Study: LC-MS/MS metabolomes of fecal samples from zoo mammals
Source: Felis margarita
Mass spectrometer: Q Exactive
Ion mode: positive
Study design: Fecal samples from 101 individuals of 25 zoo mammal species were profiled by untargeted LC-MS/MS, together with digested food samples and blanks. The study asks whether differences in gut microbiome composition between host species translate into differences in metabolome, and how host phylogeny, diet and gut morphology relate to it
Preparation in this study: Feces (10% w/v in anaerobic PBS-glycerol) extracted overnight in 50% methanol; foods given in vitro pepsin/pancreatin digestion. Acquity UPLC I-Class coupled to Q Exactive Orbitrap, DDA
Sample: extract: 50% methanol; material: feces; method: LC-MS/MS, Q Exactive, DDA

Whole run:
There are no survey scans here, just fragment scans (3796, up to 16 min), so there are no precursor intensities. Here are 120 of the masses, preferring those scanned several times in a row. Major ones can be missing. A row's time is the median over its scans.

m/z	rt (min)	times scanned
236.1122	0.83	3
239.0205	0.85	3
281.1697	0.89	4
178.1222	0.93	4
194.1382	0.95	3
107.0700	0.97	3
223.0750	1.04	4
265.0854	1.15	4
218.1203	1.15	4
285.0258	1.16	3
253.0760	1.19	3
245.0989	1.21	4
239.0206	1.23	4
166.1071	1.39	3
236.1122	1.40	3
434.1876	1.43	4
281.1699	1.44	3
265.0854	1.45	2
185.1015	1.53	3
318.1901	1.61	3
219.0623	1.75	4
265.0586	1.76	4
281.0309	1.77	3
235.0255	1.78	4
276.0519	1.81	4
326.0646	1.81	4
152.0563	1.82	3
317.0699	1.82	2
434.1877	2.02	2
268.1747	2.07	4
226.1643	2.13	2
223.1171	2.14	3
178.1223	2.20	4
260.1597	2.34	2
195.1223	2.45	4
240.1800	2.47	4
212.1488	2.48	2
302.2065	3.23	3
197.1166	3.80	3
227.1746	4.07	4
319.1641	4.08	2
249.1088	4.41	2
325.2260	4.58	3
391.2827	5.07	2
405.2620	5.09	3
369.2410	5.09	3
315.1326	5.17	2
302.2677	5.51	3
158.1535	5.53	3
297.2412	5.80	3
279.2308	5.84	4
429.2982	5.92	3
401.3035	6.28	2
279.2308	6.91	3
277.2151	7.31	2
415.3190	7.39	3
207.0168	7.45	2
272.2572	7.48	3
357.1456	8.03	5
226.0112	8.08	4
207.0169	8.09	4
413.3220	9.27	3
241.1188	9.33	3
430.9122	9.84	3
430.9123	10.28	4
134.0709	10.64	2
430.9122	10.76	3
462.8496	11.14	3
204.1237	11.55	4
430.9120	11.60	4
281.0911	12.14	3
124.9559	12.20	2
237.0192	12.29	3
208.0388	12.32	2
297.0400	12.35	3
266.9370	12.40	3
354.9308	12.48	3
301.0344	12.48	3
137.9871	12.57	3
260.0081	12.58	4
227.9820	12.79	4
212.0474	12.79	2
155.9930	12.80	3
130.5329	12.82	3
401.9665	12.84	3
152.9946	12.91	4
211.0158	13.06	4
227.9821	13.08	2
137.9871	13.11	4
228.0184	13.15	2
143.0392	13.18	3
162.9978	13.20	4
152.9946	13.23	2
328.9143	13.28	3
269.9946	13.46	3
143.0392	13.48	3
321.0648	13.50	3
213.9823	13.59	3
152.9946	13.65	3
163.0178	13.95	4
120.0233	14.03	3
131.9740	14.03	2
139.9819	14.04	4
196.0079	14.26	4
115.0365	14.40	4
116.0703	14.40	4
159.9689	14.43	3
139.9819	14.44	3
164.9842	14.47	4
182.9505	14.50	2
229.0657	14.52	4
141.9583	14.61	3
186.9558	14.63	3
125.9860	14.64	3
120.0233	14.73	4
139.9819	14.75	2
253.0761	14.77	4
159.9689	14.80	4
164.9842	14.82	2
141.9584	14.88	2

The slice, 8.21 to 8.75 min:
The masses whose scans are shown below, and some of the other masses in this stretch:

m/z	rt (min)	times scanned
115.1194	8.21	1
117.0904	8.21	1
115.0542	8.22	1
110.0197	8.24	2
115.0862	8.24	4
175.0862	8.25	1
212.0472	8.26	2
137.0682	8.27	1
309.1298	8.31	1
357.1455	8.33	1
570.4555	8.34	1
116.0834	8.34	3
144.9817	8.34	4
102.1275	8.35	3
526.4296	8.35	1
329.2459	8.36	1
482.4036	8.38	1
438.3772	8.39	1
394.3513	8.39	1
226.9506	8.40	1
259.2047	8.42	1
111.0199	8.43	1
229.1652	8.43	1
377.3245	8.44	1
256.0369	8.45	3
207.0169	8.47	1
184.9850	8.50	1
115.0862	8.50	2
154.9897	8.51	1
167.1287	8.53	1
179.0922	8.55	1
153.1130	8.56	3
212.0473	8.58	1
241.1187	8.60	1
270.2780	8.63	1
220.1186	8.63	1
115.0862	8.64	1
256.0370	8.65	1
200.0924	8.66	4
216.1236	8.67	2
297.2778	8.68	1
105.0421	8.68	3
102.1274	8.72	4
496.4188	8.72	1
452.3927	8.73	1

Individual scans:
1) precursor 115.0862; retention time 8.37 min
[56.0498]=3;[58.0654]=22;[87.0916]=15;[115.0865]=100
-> [M+H]+ of C5H10N2O; best candidate, uncertain: 1,3-Dimethyl-2-imidazolidinone, CN1CCN(C)C1=O. Confidence 0.68.
Ranked candidates for C5H10N2O [M+H]+:
1,3-Dimethyl-2-imidazolidinone, CN1CCN(C)C1=O, p=0.68
1-methylpiperazin-2-one, CN1CCNCC1=O, p=0.07
other, p=0.25
Annotated peaks:
115.0865 = precursor
87.0916 = C4H11N2+ (loss of CO)
58.0654 = C3H8N+ (loss of C2H3NO)
56.0498 = C3H6N+ (loss of C2H5NO)

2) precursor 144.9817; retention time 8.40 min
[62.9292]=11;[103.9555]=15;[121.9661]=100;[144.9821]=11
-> Reads as inorganic or metal-containing ion. Confidence 0.80.

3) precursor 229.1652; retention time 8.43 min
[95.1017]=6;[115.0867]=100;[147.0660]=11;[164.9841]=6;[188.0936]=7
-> The ion is C10H21N4O2+. A better scan would help confirm this. Confidence 0.92.
Annotated peaks:
115.0867 = C5H11N2O+ (loss of C5H10N2O)

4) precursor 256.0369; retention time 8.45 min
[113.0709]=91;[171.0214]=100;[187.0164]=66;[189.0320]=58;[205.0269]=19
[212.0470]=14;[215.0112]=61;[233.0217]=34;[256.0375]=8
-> Mass differences fit CO2 to 212.0470. Small ions: 113.0709 C5H9N2O+.

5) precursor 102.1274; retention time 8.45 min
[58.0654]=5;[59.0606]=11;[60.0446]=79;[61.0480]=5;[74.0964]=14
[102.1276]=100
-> The ion is C6H16N+.

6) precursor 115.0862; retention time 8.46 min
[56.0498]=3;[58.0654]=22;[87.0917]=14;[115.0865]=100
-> [M+H]+ of C5H10N2O; best candidate, uncertain: 1,3-Dimethyl-2-imidazolidinone, CN1CCN(C)C1=O. Confidence 0.68.
Ranked candidates for C5H10N2O [M+H]+:
1,3-Dimethyl-2-imidazolidinone, CN1CCN(C)C1=O, p=0.68
1-methylpiperazin-2-one, CN1CCNCC1=O, p=0.07
other, p=0.25
Annotated peaks:
115.0865 = precursor
87.0917 = C4H11N2+ (loss of CO)
58.0654 = C3H8N+ (loss of C2H3NO)
56.0498 = C3H6N+ (loss of C2H5NO)

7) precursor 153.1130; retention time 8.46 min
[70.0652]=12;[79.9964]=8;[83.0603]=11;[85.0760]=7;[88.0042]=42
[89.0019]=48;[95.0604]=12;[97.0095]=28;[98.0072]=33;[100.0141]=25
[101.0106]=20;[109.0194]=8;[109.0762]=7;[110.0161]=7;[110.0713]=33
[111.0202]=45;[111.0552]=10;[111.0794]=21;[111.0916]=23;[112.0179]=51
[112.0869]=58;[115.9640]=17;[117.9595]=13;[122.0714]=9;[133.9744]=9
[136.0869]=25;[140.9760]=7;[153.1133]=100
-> The ion is C7H13N4+. A better scan would help confirm this.

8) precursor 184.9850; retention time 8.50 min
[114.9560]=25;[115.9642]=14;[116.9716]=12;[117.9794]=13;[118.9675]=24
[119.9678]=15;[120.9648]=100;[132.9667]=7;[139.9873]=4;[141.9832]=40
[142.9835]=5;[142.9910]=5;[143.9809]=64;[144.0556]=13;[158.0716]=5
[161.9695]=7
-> Reads as inorganic or metal-containing ion. Confidence 0.80.

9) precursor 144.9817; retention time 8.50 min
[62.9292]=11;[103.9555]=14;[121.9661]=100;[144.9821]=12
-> Reads as inorganic or metal-containing ion. Confidence 0.80.

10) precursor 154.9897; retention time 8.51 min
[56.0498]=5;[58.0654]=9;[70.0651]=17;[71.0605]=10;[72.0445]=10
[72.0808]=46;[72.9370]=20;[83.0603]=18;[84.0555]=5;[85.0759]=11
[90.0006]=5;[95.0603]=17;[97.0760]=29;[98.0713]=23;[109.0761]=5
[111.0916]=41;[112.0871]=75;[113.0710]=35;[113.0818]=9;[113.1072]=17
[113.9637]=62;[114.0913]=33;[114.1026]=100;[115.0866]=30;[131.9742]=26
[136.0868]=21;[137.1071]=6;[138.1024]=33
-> Reads as iron adduct ion (FeC4H7N2O+). A better scan would help confirm this. Confidence 0.90.

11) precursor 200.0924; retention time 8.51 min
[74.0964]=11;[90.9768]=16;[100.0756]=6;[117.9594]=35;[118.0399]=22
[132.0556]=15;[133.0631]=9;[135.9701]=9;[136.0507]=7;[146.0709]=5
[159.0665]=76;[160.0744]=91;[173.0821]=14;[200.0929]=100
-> The ion is C10H10N5+. A better scan would help confirm this. Confidence 0.93.
Annotated peaks:
200.0929 = precursor
173.0821 = C9H9N4+ (loss of HCN)
160.0744 = C8H8N4+•
159.0665 = C8H7N4+ (loss of C2H3N)
146.0709 = C8H8N3+ (loss of C2H2N2)
132.0556 = C7H6N3+ (loss of C3H4N2)
118.0399 = C6H4N3+ (loss of C4H6N2)

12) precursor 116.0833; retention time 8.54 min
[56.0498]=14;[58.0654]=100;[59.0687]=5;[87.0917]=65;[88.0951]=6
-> Small ions: 58.0654 C3H8N+, 56.0498 C3H6N+.

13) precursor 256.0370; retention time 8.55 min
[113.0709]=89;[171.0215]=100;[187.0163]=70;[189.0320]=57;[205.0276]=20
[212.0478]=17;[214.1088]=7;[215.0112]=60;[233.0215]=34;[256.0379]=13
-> Mass differences fit CO2 to 212.0478. Small ions: 113.0709 C5H9N2O+.

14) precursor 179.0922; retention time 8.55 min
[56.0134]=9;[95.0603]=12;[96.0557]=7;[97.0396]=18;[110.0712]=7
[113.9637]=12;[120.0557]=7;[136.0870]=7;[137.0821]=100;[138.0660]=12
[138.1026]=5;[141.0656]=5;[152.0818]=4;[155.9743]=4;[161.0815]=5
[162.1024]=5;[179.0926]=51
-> Ion formula probably C8H11N4O+. Confidence 0.80.
Annotated peaks:
179.0926 = precursor
161.0815 = C8H9N4+ (loss of H2O)
152.0818 = C7H10N3O+ (loss of HCN)
138.0660 = C6H8N3O+ (loss of C2H3N)
137.0821 = C6H9N4+ (loss of C2H2O)
136.0870 = C7H10N3+ (loss of HNCO)
120.0557 = C6H6N3+ (loss of C2H5NO)
110.0712 = C5H8N3+ (loss of C3H3NO)
97.0396 = C4H5N2O+ (loss of C4H6N2)
96.0557 = C4H6N3+ (loss of C4H5NO)
95.0603 = C5H7N2+ (loss of C3H4N2O)
56.0134 = C2H2NO+ (loss of C6H9N3)

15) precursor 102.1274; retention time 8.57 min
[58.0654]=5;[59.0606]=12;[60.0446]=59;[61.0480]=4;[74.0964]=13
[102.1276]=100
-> The ion is C6H16N+.

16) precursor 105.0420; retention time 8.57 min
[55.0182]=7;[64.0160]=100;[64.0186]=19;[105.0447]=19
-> Ion formula probably C4H6N2Na+. A better scan would help confirm this. Confidence 0.87.
Annotated peaks:
64.0186 = C4H2N+
64.0160 = C2H3NNa+ (loss of C2H3N)

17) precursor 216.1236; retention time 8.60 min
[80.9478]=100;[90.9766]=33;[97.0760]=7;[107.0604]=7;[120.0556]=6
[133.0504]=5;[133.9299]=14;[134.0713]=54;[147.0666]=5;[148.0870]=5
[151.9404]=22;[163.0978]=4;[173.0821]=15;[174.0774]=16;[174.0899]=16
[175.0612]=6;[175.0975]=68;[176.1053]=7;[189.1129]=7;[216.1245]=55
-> The ion is C11H14N5+.

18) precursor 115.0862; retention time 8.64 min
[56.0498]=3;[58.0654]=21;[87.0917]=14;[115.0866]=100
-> Ion C5H11N2O+, likely [M+H]+ of C5H10N2O; structure open. Confidence 0.90.
Ranked candidates for C5H10N2O [M+H]+:
1,3-Dimethyl-2-imidazolidinone, CN1CCN(C)C1=O, p=0.34
1-methylpiperazin-2-one, CN1CCNCC1=O, p=0.07
other, p=0.59
Annotated peaks:
115.0866 = precursor
87.0917 = C4H11N2+ (loss of CO)
58.0654 = C3H8N+ (loss of C2H3NO)
56.0498 = C3H6N+ (loss of C2H5NO)

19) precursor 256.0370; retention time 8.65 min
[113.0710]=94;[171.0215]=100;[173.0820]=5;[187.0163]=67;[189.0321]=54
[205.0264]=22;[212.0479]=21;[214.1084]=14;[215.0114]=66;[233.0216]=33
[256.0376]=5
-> Mass differences fit CO2 to 212.0479. Small ions: 113.0710 C5H9N2O+.

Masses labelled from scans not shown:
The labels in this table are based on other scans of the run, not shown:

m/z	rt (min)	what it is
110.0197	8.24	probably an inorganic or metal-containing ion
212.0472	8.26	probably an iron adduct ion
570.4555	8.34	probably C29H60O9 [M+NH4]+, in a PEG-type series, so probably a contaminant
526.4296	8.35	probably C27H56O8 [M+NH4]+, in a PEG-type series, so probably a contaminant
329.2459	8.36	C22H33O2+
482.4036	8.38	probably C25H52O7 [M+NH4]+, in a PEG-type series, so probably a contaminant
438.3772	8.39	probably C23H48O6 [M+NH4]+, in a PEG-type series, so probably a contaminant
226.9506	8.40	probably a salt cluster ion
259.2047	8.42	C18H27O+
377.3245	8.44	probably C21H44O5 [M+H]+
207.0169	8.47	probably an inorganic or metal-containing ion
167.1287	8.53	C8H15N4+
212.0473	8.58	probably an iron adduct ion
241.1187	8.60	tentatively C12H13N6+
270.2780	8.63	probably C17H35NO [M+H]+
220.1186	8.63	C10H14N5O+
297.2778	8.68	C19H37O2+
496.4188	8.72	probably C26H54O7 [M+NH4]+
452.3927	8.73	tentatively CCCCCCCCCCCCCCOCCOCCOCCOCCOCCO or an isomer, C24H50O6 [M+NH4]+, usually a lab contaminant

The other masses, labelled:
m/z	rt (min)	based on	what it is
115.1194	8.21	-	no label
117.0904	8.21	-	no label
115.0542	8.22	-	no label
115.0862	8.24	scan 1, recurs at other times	tentatively 1,3-Dimethyl-2-imidazolidinone, C5H10N2O [M+H]+ (perhaps background, or a peak's tail)
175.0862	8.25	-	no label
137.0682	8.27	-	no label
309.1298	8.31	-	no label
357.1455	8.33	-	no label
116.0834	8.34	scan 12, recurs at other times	no label (perhaps background, or a peak's tail)
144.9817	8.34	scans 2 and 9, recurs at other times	probably an inorganic or metal-containing ion (perhaps background, or a peak's tail)
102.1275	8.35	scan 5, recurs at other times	probably C6H16N+ (perhaps background, or a peak's tail)
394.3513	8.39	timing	probably [M+NH4]+ of the molecule that gives 377.3245 (C21H44O5)
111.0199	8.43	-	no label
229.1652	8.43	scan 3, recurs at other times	probably C10H21N4O2+ (perhaps background, or a peak's tail)
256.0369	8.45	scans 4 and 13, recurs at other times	no label (perhaps background, or a peak's tail)
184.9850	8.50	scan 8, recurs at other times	probably an inorganic or metal-containing ion (perhaps background, or a peak's tail)
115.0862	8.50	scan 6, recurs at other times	tentatively 1,3-Dimethyl-2-imidazolidinone, C5H10N2O [M+H]+ (perhaps background, or a peak's tail)
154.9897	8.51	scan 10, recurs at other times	probably an iron adduct ion (perhaps background, or a peak's tail)
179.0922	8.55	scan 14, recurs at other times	tentatively C8H11N4O+ (perhaps background, or a peak's tail)
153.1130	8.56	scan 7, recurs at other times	probably C7H13N4+ (perhaps background, or a peak's tail)
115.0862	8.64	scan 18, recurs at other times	probably C5H10N2O [M+H]+ (perhaps background, or a peak's tail)
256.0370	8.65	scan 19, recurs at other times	no label (perhaps background, or a peak's tail)
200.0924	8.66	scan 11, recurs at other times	probably C10H10N5+ (perhaps background, or a peak's tail)
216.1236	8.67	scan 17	probably C11H14N5+
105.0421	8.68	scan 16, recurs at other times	tentatively C4H6N2Na+ (perhaps background, or a peak's tail)
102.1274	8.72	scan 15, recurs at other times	probably C6H16N+ (perhaps background, or a peak's tail)

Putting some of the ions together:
- At 8.44 min, 2 masses probably come from one molecule, C21H44O5: 377.3245 [M+H]+ and 394.3513 [M+NH4]+.